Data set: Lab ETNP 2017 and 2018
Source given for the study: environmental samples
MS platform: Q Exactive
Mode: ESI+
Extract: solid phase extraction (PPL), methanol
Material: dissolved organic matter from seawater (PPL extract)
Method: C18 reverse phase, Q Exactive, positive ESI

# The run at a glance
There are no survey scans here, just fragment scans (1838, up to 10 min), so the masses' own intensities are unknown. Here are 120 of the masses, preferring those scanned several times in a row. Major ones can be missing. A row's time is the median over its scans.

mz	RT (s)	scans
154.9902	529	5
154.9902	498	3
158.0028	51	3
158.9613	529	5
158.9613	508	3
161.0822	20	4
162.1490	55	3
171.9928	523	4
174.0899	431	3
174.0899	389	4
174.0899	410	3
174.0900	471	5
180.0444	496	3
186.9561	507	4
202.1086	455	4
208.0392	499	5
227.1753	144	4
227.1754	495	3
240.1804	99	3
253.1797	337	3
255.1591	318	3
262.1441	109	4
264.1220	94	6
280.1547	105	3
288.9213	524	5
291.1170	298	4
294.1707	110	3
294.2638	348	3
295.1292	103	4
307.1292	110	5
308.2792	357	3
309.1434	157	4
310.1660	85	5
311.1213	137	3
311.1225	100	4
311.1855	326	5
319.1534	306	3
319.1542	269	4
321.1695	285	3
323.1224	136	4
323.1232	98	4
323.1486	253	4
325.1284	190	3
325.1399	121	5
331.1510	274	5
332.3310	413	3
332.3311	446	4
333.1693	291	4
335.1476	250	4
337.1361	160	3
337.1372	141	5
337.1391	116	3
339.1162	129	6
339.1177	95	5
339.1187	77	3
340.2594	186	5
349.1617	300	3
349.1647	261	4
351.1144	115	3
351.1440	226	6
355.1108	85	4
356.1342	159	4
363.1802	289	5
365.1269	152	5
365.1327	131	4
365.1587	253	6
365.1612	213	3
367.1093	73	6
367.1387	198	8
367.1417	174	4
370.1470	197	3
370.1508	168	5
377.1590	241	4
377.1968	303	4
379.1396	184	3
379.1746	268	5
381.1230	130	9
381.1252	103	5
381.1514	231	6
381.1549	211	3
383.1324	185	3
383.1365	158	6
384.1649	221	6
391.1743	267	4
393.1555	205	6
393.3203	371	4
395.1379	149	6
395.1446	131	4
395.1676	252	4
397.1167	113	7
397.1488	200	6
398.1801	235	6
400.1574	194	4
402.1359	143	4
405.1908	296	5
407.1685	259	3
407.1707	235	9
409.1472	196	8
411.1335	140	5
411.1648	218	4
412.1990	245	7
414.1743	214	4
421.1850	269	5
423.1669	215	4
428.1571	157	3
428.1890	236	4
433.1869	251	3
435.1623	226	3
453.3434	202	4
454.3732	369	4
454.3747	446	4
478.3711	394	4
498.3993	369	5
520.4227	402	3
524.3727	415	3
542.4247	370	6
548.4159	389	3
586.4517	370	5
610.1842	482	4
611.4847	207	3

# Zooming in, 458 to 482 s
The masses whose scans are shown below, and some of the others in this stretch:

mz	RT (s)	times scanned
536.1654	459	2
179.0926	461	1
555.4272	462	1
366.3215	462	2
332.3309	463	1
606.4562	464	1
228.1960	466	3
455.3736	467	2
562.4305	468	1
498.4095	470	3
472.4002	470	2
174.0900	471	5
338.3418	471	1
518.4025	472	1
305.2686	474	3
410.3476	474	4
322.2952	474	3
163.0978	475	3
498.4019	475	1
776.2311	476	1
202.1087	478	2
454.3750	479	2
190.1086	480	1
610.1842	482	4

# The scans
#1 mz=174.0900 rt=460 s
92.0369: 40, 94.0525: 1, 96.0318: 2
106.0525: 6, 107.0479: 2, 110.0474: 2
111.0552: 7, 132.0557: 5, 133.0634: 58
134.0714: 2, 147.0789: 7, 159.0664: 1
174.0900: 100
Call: Neutral losses: HCN to 147.0789. Fragments with one fitting formula: 132.0557 C7H6N3+.

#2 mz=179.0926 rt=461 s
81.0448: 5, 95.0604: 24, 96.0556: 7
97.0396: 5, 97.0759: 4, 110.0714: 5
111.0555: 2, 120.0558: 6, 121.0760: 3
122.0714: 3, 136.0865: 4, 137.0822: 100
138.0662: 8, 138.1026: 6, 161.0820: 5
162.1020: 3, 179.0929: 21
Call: Composition C8H11N4O+; not identified further.
Fragment ions:
m/z 81.0448 C4H5N2+ (C4H6N2O lost)
m/z 95.0604 C5H7N2+ (C3H4N2O lost)
m/z 96.0556 C4H6N3+ (C4H5NO lost)
m/z 97.0396 C4H5N2O+ (C4H6N2 lost)
m/z 97.0759 C5H9N2+ (C3H2N2O lost)
m/z 110.0714 C5H8N3+ (C3H3NO lost)
m/z 120.0558 C6H6N3+ (C2H5NO lost)
m/z 136.0865 C7H10N3+ (HNCO lost)
m/z 137.0822 C6H9N4+ (C2H2O lost)
m/z 138.0662 C6H8N3O+ (C2H3N lost)
m/z 161.0820 C8H9N4+ (H2O lost)
m/z 179.0929 C8H11N4O+ precursor

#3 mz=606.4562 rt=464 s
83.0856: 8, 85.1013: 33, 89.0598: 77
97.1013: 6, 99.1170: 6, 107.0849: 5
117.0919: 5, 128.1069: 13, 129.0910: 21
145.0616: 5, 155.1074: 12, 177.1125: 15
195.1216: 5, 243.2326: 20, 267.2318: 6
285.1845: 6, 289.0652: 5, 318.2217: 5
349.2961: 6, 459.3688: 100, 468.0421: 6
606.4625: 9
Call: Tentative composition C32H64NO9+.
Fragment ions:
m/z 83.0856 C6H11+
m/z 85.1013 C6H13+
m/z 97.1013 C7H13+
m/z 99.1170 C7H15+
m/z 107.0849 C8H11+
m/z 117.0919 C6H13O2+
m/z 129.0910 C7H13O2+
m/z 155.1074 C9H15O2+
m/z 243.2326 C15H31O2+
m/z 267.2318 C17H31O2+
m/z 285.1845 C19H25O2+
m/z 318.2217 C23H28N+
m/z 349.2961 C19H41O5+
m/z 459.3688 C26H51O6+
m/z 606.4625 C32H64NO9+ precursor

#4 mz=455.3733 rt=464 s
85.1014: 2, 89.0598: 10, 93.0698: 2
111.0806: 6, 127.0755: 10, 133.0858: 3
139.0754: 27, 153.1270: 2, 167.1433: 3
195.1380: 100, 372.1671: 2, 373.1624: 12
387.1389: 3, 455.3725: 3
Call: Formula candidates: C27H51O5+, score 0.87. Assuming C27H51O5+: fragment formulas: 195.1380 C12H19O2+, 139.0754 C8H11O2+, 127.0755 C7H11O2+, 111.0806 C7H11O+.

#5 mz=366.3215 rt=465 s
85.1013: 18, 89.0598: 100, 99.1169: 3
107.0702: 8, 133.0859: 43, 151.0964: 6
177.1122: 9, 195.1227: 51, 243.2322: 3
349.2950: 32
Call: Ion C19H44NO5+, likely [M+NH4]+ of C19H40O5; structure open. Likely class: Organooxygen compounds.
Fragment ions:
m/z 85.1013 C6H13+
m/z 107.0702 C4H11O3+
m/z 151.0964 C6H15O4+
m/z 195.1227 C8H19O5+
m/z 349.2950 C19H41O5+ (NH3 lost)
Chance of each structure for C19H40O5 [M+NH4]+:
2-[2-[2-(2-undecoxyethoxy)ethoxy]ethoxy]ethanol, CCCCCCCCCCCOCCOCCOCCOCCO: 49%
other: 51%

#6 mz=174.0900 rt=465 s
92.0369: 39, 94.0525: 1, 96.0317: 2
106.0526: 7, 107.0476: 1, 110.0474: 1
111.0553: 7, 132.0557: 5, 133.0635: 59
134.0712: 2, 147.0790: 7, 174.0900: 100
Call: Neutral losses: HCN to 147.0790. Fragments with one fitting formula: 132.0557 C7H6N3+.

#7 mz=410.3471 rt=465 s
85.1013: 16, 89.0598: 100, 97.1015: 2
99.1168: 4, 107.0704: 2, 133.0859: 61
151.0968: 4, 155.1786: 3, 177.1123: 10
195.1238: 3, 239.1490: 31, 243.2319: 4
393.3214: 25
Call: [M+NH4]+ of C21H44O6; a weak lead is 2-[2-[2-[2-(2-undecoxyethoxy)ethoxy]ethoxy]ethoxy]ethanol, CCCCCCCCCCCOCCOCCOCCOCCOCCO or something close to it. Likely class: Organooxygen compounds.
Fragment ions:
m/z 85.1013 C6H13+
m/z 239.1490 C10H23O6+
m/z 393.3214 C21H45O6+ (NH3 lost)

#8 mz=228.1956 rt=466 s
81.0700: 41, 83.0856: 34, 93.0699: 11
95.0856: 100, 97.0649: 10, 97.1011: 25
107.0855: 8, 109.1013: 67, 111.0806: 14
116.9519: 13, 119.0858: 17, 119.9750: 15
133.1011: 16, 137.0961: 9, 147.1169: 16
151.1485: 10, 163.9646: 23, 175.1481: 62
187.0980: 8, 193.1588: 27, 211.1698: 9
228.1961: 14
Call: Composition C13H26NO2+; not identified further. Likely class: Fatty Acyls.
Fragment ions:
m/z 81.0700 C6H9+
m/z 83.0856 C6H11+
m/z 93.0699 C7H9+
m/z 95.0856 C7H11+
m/z 97.0649 C6H9O+
m/z 97.1011 C7H13+
m/z 107.0855 C8H11+
m/z 109.1013 C8H13+
m/z 111.0806 C7H11O+
m/z 119.0858 C9H11+
m/z 133.1011 C10H13+
m/z 147.1169 C11H15+
m/z 151.1485 C11H19+ (C2H7NO2 lost)
m/z 175.1481 C13H19+ (2 H2O + NH3 lost)
m/z 193.1588 C13H21O+ (H2O + NH3 lost)
m/z 211.1698 C13H23O2+ (NH3 lost)
m/z 228.1961 C13H26NO2+ precursor

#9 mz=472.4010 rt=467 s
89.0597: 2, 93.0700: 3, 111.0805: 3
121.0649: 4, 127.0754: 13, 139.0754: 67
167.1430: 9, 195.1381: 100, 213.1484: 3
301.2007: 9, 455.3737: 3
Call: Formula candidates: C27H54NO5+, score 0.68. The first would be C27H50O5 as [M+NH4]+. Assuming C27H54NO5+: fragment formulas: 301.2007 C16H29O5+, 195.1381 C12H19O2+, 167.1430 C11H19O+, 139.0754 C8H11O2+, 127.0754 C7H11O2+, 121.0649 C8H9O+.

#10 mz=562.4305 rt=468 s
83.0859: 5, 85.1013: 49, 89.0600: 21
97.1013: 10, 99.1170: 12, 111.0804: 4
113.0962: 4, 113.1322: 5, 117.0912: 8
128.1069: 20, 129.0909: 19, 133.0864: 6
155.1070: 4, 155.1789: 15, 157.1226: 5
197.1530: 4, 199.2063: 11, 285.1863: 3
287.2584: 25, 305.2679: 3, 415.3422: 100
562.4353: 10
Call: Tentative composition C30H60NO8+.
Fragment ions:
m/z 83.0859 C6H11+
m/z 85.1013 C6H13+
m/z 97.1013 C7H13+
m/z 99.1170 C7H15+
m/z 111.0804 C7H11O+
m/z 113.1322 C8H17+
m/z 117.0912 C6H13O2+
m/z 129.0909 C7H13O2+
m/z 155.1789 C11H23+
m/z 157.1226 C9H17O2+
m/z 197.1530 C12H21O2+
m/z 199.2063 C13H27O+
m/z 287.2584 C17H35O3+
m/z 415.3422 C24H47O5+
m/z 562.4353 C30H60NO8+ precursor

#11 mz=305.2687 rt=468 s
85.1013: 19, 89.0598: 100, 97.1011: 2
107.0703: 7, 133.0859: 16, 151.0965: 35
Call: Composition C17H37O4+; not identified further. Likely class: Organooxygen compounds.
Fragment ions:
m/z 85.1013 C6H13+
m/z 107.0703 C4H11O3+
m/z 151.0965 C6H15O4+

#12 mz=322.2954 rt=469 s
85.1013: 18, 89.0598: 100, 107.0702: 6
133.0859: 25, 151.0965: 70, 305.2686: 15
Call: [M+NH4]+ of C17H36O4; a weak lead is 2-[2-(2-undecoxyethoxy)ethoxy]ethanol, CCCCCCCCCCCOCCOCCOCCO or something close to it. Likely class: Organooxygen compounds.
Fragment ions:
m/z 85.1013 C6H13+
m/z 107.0702 C4H11O3+
m/z 151.0965 C6H15O4+
m/z 305.2686 C17H37O4+ (NH3 lost)

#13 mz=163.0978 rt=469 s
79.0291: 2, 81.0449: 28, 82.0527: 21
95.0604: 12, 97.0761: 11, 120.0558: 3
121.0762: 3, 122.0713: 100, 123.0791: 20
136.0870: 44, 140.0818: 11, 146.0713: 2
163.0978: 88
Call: Composition C8H11N4+; not identified further.
Fragment ions:
m/z 81.0449 C4H5N2+ (C4H6N2 lost)
m/z 95.0604 C5H7N2+ (C3H4N2 lost)
m/z 97.0761 C5H9N2+ (C3H2N2 lost)
m/z 122.0713 C6H8N3+ (C2H3N lost)
m/z 123.0791 C6H9N3+•
m/z 136.0870 C7H10N3+ (HCN lost)
m/z 163.0978 C8H11N4+ precursor

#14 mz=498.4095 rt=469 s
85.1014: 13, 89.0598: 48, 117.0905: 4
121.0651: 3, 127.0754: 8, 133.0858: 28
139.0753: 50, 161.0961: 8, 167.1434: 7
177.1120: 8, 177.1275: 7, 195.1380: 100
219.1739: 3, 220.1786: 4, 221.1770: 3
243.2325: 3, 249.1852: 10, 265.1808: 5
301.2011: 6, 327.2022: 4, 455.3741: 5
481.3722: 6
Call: Fragments with one fitting formula: 167.1434 C11H19O+, 133.0858 C6H13O3+, 127.0754 C7H11O2+, 89.0598 C4H9O2+, 85.1014 C6H13+. Commonly read as 133.0858 (polyethylene glycol unit), 89.0598 (polyethylene glycol unit), though other structures fit.

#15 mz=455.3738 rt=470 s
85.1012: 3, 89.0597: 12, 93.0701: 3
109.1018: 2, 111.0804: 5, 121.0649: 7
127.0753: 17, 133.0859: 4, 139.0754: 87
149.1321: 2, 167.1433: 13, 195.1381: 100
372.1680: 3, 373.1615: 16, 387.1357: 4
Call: Formula candidates: C27H51O5+, score 0.75. The first would be C27H50O5 as [M+H]+. Assuming C27H51O5+: fragments: 195.1381 C12H19O2+, 167.1433 C11H19O+, 139.0754 C8H11O2+, 127.0753 C7H11O2+, 121.0649 C8H9O+, 111.0804 C7H11O+.

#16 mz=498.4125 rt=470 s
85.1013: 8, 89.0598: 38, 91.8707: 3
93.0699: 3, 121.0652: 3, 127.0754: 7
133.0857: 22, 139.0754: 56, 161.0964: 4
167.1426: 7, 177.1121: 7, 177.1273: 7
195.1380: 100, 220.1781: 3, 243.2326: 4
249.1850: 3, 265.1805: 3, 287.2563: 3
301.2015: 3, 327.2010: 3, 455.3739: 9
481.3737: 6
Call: Fragments with one fitting formula: 133.0857 C6H13O3+, 127.0754 C7H11O2+, 89.0598 C4H9O2+, 85.1013 C6H13+. Commonly read as 133.0857 (polyethylene glycol unit), 89.0598 (polyethylene glycol unit), though other structures fit.

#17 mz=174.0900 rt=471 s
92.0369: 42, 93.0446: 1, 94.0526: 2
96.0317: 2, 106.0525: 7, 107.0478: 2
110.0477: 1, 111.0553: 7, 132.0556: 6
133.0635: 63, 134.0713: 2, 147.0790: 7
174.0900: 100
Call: Neutral losses: HCN to 147.0790. Fragments with one fitting formula: 132.0556 C7H6N3+.

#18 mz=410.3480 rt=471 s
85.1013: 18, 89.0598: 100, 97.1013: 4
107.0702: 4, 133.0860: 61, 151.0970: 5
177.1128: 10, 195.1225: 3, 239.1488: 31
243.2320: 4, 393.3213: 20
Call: [M+NH4]+ of C21H44O6; a weak lead is 2-[2-[2-[2-(2-undecoxyethoxy)ethoxy]ethoxy]ethoxy]ethanol, CCCCCCCCCCCOCCOCCOCCOCCOCCO or something close to it. Likely class: Organooxygen compounds.
Fragment ions:
m/z 85.1013 C6H13+
m/z 107.0702 C4H11O3+
m/z 151.0970 C6H15O4+
m/z 239.1488 C10H23O6+
m/z 393.3213 C21H45O6+ (NH3 lost)

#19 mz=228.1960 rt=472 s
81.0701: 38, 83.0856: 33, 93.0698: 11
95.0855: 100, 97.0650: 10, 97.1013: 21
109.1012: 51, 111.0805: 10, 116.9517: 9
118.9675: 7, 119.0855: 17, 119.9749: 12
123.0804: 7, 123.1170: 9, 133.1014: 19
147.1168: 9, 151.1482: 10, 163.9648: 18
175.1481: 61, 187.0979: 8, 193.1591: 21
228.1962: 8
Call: Composition C13H26NO2+; not identified further. Likely class: Fatty Acyls.
Fragment ions:
m/z 81.0701 C6H9+
m/z 83.0856 C6H11+
m/z 93.0698 C7H9+
m/z 95.0855 C7H11+
m/z 97.0650 C6H9O+
m/z 97.1013 C7H13+
m/z 109.1012 C8H13+
m/z 111.0805 C7H11O+
m/z 119.0855 C9H11+
m/z 123.0804 C8H11O+
m/z 123.1170 C9H15+
m/z 133.1014 C10H13+
m/z 147.1168 C11H15+
m/z 151.1482 C11H19+ (C2H7NO2 lost)
m/z 175.1481 C13H19+ (2 H2O + NH3 lost)
m/z 193.1591 C13H21O+ (H2O + NH3 lost)
m/z 228.1962 C13H26NO2+ precursor

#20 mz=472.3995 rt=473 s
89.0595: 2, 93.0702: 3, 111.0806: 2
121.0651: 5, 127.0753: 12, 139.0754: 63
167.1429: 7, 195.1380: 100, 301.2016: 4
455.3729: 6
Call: Ion C27H54NO5+; neutral C27H50O5, RDBE 3; structure open.
Fragment ions:
m/z 121.0651 C8H9O+
m/z 127.0753 C7H11O2+
m/z 139.0754 C8H11O2+
m/z 167.1429 C11H19O+
m/z 195.1380 C12H19O2+
m/z 455.3729 C27H51O5+ (NH3 lost)

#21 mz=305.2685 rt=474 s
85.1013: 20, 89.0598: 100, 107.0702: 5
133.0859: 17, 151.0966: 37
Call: Composition C17H37O4+; not identified further. Likely class: Organooxygen compounds.
Fragment ions:
m/z 85.1013 C6H13+
m/z 107.0702 C4H11O3+
m/z 151.0966 C6H15O4+

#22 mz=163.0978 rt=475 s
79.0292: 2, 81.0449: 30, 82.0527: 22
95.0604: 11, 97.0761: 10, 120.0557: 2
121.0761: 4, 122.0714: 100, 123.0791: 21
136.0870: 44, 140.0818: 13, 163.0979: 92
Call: Composition C8H11N4+; not identified further.
Fragment ions:
m/z 81.0449 C4H5N2+ (C4H6N2 lost)
m/z 95.0604 C5H7N2+ (C3H4N2 lost)
m/z 97.0761 C5H9N2+ (C3H2N2 lost)
m/z 122.0714 C6H8N3+ (C2H3N lost)
m/z 123.0791 C6H9N3+•
m/z 136.0870 C7H10N3+ (HCN lost)
m/z 163.0979 C8H11N4+ precursor

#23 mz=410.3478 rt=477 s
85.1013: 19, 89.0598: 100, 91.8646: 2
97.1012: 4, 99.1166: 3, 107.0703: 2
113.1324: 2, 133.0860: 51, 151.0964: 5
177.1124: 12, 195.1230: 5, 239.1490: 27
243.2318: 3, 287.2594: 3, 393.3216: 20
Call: [M+NH4]+ of C21H44O6; a weak lead is 2-[2-[2-[2-(2-undecoxyethoxy)ethoxy]ethoxy]ethoxy]ethanol, CCCCCCCCCCCOCCOCCOCCOCCOCCO or something close to it. Likely class: Organooxygen compounds.
Fragment ions:
m/z 85.1013 C6H13+
m/z 151.0964 C6H15O4+
m/z 195.1230 C8H19O5+
m/z 239.1490 C10H23O6+
m/z 393.3216 C21H45O6+ (NH3 lost)

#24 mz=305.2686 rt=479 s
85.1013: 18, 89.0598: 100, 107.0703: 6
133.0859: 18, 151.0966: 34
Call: Composition C17H37O4+; not identified further. Likely class: Organooxygen compounds.
Fragment ions:
m/z 85.1013 C6H13+
m/z 107.0703 C4H11O3+
m/z 151.0966 C6H15O4+

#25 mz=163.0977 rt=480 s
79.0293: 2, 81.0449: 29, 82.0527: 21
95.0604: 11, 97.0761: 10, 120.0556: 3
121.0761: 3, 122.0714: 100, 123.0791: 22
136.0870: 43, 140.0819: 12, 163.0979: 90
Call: Composition C8H11N4+; not identified further.
Fragment ions:
m/z 81.0449 C4H5N2+ (C4H6N2 lost)
m/z 95.0604 C5H7N2+ (C3H4N2 lost)
m/z 97.0761 C5H9N2+ (C3H2N2 lost)
m/z 122.0714 C6H8N3+ (C2H3N lost)
m/z 123.0791 C6H9N3+•
m/z 136.0870 C7H10N3+ (HCN lost)
m/z 163.0979 C8H11N4+ precursor

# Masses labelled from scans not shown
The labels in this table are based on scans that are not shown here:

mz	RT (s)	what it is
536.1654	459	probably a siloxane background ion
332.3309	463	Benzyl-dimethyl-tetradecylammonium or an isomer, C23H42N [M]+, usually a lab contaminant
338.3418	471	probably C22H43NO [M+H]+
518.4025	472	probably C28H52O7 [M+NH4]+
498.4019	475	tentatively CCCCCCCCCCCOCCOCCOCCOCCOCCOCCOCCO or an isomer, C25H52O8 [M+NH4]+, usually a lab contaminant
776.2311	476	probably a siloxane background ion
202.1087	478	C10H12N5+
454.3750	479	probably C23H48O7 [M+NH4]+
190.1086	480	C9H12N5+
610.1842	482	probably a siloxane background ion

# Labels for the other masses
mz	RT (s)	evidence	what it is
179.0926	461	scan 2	C8H11N4O+
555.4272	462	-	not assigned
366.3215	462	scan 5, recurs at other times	probably C19H40O5 [M+NH4]+ (perhaps background, or a peak's tail)
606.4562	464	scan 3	tentatively C32H64NO9+
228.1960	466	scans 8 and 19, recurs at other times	C13H26NO2+ (perhaps background, or a peak's tail)
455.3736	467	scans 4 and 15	not assigned
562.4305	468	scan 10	tentatively C30H60NO8+
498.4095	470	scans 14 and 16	not assigned
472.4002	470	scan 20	C27H54NO5+
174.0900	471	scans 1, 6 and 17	not assigned
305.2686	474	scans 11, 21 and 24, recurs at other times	C17H37O4+ (perhaps background, or a peak's tail)
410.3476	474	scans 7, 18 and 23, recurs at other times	tentatively 2-[2-[2-[2-(2-undecoxyethoxy)ethoxy]ethoxy]ethoxy]ethanol or an isomer, C21H44O6 [M+NH4]+, usually a lab contaminant (perhaps background, or a peak's tail)
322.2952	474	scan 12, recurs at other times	tentatively 2-[2-(2-undecoxyethoxy)ethoxy]ethanol or an isomer, C17H36O4 [M+NH4]+, usually a lab contaminant (perhaps background, or a peak's tail)
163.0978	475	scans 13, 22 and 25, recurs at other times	C8H11N4+ (perhaps background, or a peak's tail)